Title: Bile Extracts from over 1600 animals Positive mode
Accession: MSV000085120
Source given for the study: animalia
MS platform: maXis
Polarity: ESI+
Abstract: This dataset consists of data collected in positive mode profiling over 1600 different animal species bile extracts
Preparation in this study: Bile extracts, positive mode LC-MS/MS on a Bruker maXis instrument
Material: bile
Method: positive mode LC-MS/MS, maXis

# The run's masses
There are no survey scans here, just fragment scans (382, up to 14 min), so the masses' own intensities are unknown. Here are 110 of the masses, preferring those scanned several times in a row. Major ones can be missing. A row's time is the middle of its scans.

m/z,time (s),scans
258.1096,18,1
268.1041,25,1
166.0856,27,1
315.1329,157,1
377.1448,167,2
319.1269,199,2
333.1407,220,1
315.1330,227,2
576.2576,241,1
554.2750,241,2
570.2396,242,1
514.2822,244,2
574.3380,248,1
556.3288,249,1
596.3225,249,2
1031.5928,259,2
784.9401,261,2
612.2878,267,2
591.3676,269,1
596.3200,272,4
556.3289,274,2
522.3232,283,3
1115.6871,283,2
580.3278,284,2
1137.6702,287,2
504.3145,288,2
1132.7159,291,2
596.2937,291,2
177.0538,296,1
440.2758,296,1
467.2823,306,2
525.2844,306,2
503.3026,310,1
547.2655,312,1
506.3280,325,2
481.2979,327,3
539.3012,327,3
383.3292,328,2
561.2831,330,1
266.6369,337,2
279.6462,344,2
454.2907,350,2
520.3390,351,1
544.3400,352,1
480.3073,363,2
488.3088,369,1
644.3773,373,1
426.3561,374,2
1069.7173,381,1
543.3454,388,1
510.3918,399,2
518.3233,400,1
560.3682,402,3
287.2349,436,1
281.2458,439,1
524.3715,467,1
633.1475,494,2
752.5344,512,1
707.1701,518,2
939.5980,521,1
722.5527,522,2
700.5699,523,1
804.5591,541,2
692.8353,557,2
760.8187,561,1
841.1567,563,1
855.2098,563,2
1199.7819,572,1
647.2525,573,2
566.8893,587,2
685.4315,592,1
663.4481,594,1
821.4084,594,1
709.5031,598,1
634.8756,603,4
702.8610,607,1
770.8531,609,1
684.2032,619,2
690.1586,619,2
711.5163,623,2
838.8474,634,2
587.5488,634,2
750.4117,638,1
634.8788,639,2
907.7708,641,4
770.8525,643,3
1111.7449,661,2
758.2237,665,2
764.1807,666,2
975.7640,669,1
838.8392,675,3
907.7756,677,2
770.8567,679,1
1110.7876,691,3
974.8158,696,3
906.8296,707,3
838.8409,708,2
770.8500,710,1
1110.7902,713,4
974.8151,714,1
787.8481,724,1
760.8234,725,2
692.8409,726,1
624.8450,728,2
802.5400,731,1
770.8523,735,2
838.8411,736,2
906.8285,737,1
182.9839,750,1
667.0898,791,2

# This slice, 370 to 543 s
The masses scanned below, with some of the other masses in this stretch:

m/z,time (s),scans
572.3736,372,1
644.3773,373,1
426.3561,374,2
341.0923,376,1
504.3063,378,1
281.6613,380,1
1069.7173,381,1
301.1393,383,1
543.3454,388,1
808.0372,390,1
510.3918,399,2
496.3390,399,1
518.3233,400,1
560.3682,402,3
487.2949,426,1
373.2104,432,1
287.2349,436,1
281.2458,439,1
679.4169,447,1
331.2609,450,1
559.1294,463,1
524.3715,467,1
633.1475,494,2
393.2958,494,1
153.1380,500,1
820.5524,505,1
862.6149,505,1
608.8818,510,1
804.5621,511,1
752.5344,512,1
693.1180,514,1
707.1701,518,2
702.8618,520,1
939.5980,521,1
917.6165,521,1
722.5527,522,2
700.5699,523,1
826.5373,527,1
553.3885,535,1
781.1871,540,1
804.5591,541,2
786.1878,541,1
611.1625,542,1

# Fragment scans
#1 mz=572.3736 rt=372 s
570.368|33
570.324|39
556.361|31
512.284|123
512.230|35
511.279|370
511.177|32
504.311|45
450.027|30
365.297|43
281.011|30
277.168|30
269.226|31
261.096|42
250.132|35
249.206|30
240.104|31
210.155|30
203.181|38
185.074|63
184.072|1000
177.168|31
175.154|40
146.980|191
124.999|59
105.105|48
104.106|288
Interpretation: Probably LPC 22:4, C30H54NO7P, as [M+H]+.

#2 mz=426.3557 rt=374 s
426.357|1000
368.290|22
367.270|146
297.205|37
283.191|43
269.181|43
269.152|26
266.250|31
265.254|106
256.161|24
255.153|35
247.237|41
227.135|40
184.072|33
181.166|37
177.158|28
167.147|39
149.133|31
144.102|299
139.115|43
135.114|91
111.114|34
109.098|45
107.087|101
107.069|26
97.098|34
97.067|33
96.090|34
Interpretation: Best ion formula, uncertain: C25H48NO4+.

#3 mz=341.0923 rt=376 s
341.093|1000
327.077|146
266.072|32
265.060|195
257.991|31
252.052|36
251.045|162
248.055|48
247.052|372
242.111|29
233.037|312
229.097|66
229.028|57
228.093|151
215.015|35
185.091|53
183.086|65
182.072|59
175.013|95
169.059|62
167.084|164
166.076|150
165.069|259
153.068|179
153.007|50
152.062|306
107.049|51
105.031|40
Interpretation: Ion C19H18O4P+, likely [M+H]+ of C19H17O4P; structure open.
Structure candidates for C19H17O4P [M+H]+, most likely first: (4-methylphenyl) diphenyl phosphate, Cc1ccc(OP(=O)(Oc2ccccc2)Oc2ccccc2)cc1 (0.34); Diphenylcresyl phosphate, Cc1ccccc1OP(=O)(Oc1ccccc1)Oc1ccccc1 (0.11); [4-(4-methylphenyl)phenyl] phenyl hydrogen phosphate, Cc1ccc(-c2ccc(OP(=O)(O)Oc3ccccc3)cc2)cc1 (0.04); none of these (0.51)

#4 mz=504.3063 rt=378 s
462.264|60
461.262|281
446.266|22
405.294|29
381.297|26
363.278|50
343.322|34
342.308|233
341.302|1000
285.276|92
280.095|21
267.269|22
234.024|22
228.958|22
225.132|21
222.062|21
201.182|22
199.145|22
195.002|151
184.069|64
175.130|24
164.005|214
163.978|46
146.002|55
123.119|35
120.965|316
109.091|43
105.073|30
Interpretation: Probably LPE 18:0, C23H48NO7P, as [M+Na]+.

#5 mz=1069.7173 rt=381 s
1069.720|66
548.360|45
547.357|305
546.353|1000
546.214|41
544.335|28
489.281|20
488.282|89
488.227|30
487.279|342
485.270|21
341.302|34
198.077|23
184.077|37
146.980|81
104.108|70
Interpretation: Ion formula C52H108N2NaO14P2+; adduct and structure open. Much of the strong signal is not assigned to this ion.

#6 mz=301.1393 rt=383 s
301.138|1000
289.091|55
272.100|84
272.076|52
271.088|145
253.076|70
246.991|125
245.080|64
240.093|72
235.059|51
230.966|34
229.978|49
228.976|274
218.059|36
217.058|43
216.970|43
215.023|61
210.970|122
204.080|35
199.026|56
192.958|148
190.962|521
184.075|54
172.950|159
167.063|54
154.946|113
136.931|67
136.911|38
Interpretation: Best ion formula, uncertain: C16H22NaO4+. Another ion of the same compound would help confirm this. Much of the strong signal is not assigned to this ion.

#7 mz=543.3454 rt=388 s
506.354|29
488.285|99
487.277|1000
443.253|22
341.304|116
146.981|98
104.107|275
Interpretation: Best ion formula, uncertain: C27H53NaO7P+. Another ion of the same compound would help confirm this.

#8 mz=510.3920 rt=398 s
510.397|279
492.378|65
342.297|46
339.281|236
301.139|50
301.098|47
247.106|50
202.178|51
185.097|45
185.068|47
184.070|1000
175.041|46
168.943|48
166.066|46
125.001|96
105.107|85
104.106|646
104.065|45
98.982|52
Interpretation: Ion formula C26H57NO6P+; adduct and structure open. Much of the strong signal is not assigned to this ion.

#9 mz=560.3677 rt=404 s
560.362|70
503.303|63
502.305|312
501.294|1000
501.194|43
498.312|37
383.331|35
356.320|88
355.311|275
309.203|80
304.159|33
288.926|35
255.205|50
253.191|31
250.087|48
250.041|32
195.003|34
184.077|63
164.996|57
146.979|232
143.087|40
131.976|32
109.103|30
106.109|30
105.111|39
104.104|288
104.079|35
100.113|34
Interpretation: Mass differences fit C3H9N to 501.294. Tentatively the lipid LPC 19:0 (C27H56NO7P, [M+Na]+). This scan alone may not settle the call.

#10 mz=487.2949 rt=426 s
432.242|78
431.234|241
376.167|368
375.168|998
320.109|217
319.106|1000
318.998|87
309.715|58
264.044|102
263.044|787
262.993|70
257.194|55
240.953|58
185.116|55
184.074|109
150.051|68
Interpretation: Mass differences fit C4H8 to 431.234. [M+H]+ of C29H43O4P; best candidate, uncertain: CC(C)(C)c1cc2c(c(C(C)(C)C)c1)OP(=O)(O)Oc1c(cc(C(C)(C)C)cc1C(C)(C)C)C2.
Structure candidates for C29H43O4P [M+H]+, most likely first: CC(C)(C)c1cc2c(c(C(C)(C)C)c1)OP(=O)(O)Oc1c(cc(C(C)(C)C)cc1C(C)(C)C)C2 (0.52); CC(C)(C)c1ccc2c(C(C)(C)C)c1Cc1c(C(C)(C)C)ccc(c1C(C)(C)C)OP(=O)(O)O2 (0.04); COP1(=O)Oc2c(cc(C(C)(C)C)cc2C(C)(C)C)-c2cc(C(C)(C)C)cc(C(C)(C)C)c2O1 (0.04); CC(C)(C)c1cc2c(c(C(C)(C)C)c1)Cc1c(cc(C(C)(C)C)cc1C(C)(C)C)OP(=O)(O)O2 (0.04); none of these (0.36)

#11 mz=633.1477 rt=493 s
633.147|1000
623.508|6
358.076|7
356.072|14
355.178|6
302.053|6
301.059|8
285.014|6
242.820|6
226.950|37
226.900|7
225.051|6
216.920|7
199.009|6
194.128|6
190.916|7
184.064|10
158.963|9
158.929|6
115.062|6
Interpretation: Likely siloxane background ion. This scan alone may not settle the call.

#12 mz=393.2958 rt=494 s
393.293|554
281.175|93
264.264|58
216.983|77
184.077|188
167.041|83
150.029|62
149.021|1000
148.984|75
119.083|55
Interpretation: Ion C22H42NaO4+, likely [M+Na]+ of C22H42O4; structure open.
Structure candidates for C22H42O4 [M+Na]+, most likely first: Dioctyl adipate, CCCCCCCCOC(=O)CCCCC(=O)OCCCCCCCC (0.22); none of these (0.78)

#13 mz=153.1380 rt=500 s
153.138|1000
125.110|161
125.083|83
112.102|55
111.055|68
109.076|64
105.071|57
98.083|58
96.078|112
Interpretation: Ion formula C9H17N2+; adduct and structure open. This scan alone may not settle the call.

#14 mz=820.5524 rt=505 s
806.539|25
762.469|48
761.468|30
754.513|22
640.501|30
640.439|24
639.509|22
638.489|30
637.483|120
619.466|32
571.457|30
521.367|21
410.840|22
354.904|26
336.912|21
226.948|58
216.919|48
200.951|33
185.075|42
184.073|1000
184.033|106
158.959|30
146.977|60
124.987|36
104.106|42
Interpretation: Ion formula C44H80NNaO9P+; adduct and structure open. This scan alone may not settle the call.

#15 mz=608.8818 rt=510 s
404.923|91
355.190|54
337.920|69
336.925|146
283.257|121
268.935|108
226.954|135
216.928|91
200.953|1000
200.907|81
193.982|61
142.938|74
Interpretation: Likely inorganic or metal-containing ion.

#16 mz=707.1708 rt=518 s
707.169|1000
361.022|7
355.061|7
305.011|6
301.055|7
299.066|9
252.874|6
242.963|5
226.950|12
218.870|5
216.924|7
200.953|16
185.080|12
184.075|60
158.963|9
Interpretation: Likely siloxane background ion. This scan alone may not settle the call.

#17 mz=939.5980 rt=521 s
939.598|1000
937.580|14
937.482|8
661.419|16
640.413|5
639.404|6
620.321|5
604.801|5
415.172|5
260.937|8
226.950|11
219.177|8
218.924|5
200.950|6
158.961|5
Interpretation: Best ion formula, uncertain: C51H88O13P+. This scan alone may not settle the call.

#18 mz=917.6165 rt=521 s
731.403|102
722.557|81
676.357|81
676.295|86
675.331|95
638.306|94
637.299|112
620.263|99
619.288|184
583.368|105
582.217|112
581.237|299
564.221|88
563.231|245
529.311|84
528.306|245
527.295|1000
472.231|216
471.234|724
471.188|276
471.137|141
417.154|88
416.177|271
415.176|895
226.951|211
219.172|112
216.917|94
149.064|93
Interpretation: [M+H]+ of C56H84O10; best candidate, uncertain: CC(C)(C)c1cc(CCC(=O)OCC(CO)(COC(=O)CCc2cc(C(C)(C)C)c(O)c(C(C)(C)C)c2)COC(=O)CCc2cc(C(C)(C)C)c(O)c(C(C)(C)C)c2)cc(C(C)(C)C)c1O. This scan alone may not settle the call.
Structure candidates for C56H84O10 [M+H]+, most likely first: CC(C)(C)c1cc(CCC(=O)OCC(CO)(COC(=O)CCc2cc(C(C)(C)C)c(O)c(C(C)(C)C)c2)COC(=O)CCc2cc(C(C)(C)C)c(O)c(C(C)(C)C)c2)cc(C(C)(C)C)c1O (0.68); none of these (0.32)

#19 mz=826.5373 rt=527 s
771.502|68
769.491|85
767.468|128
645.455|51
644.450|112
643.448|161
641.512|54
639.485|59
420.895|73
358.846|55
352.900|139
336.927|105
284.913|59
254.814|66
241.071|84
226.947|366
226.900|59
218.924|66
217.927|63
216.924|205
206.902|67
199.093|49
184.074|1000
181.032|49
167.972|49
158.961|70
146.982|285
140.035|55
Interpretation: Mass differences fit C3H9N to 767.468. Probably PC 40:9;O, C48H78NO9P, as [M+H-H2O]+.

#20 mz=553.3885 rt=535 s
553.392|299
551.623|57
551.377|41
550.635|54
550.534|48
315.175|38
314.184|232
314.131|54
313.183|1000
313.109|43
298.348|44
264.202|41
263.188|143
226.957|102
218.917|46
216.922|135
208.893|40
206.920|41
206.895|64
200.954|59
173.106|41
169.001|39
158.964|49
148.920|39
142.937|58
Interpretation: Best ion formula, uncertain: C30H58NaO5S+. This scan alone may not settle the call.
Structure candidates for C30H58O5S [M+Na]+, most likely first: Didodecyl 3,3'-sulphinylbispropionate, CCCCCCCCCCCCOC(=O)CC[S+]([O-])CCC(=O)OCCCCCCCCCCCC (0.24); none of these (0.76)

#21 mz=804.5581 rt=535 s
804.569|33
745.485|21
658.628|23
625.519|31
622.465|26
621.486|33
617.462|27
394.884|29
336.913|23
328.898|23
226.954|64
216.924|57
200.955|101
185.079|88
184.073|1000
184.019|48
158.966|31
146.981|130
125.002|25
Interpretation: Ion C46H79NO8P+, likely [M+H]+ of C46H78NO8P; structure open.

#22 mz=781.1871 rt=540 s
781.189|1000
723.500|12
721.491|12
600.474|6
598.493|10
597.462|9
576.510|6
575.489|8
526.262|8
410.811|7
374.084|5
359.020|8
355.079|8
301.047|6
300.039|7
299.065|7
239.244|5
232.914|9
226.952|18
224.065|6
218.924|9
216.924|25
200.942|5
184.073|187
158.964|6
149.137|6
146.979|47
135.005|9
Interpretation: Likely siloxane background ion. This scan alone may not settle the call.

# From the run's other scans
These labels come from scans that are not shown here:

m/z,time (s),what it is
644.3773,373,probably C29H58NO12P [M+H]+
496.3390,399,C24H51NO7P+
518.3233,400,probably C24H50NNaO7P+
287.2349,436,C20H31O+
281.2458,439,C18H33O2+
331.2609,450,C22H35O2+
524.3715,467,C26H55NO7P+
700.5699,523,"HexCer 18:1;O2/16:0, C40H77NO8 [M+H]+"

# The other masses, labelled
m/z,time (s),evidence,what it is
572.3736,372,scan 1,"likely LPC 22:4, C30H54NO7P [M+H]+"
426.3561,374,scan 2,tentatively C25H48NO4+
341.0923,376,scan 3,probably C19H17O4P [M+H]+
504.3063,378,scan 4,"likely LPE 18:0, C23H48NO7P [M+Na]+"
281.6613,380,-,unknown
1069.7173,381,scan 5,probably C52H108N2NaO14P2+ (the spectrum may be mixed)
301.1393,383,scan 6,tentatively C16H22NaO4+ (the spectrum may be mixed)
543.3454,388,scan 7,tentatively C27H53NaO7P+
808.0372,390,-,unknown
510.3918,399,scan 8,probably C26H57NO6P+ (the spectrum may be mixed)
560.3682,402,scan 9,"tentatively LPC 19:0, C27H56NO7P [M+Na]+"
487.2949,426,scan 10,"tentatively CC(C)(C)c1cc2c(c(C(C)(C)C)c1)OP(=O)(O)Oc1c(cc(C(C)(C)C)cc1C(C)(C)C)C2, C29H43O4P [M+H]+, usually a lab contaminant"
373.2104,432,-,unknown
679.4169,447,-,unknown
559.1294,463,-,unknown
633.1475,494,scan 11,probably a siloxane background ion
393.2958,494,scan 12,probably C22H42O4 [M+Na]+
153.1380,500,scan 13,probably C9H17N2+
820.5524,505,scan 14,probably C44H80NNaO9P+
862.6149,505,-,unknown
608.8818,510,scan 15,probably an inorganic or metal-containing ion
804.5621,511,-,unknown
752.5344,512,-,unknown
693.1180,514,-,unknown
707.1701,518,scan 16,probably a siloxane background ion
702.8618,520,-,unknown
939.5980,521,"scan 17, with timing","tentatively C51H88O13P+, though it may just be [M+Na]+ of the molecule that gives 917.6165 (C56H84O10), usually a lab contaminant"
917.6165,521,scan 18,"tentatively CC(C)(C)c1cc(CCC(=O)OCC(CO)(COC(=O)CCc2cc(C(C)(C)C)c(O)c(C(C)(C)C)c2)COC(=O)CCc2cc(C(C)(C)C)c(O)c(C(C)(C)C)c2)cc(C(C)(C)C)c1O, C56H84O10 [M+H]+, usually a lab contaminant"
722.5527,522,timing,probably [M+Na]+ of the molecule that gives 700.5699 (HexCer 18:1;O2/16:0)
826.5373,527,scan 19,"likely PC 40:9;O, C48H78NO9P [M+H-H2O]+"
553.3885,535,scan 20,tentatively C30H58NaO5S+
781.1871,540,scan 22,probably a siloxane background ion
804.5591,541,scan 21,probably C46H78NO8P [M+H]+
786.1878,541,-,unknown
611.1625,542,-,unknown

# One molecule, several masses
- At 523 s, 2 masses probably come from one molecule, HexCer 18:1;O2/16:0 (C40H77NO8): 700.5699 [M+H]+ and 722.5527 [M+Na]+.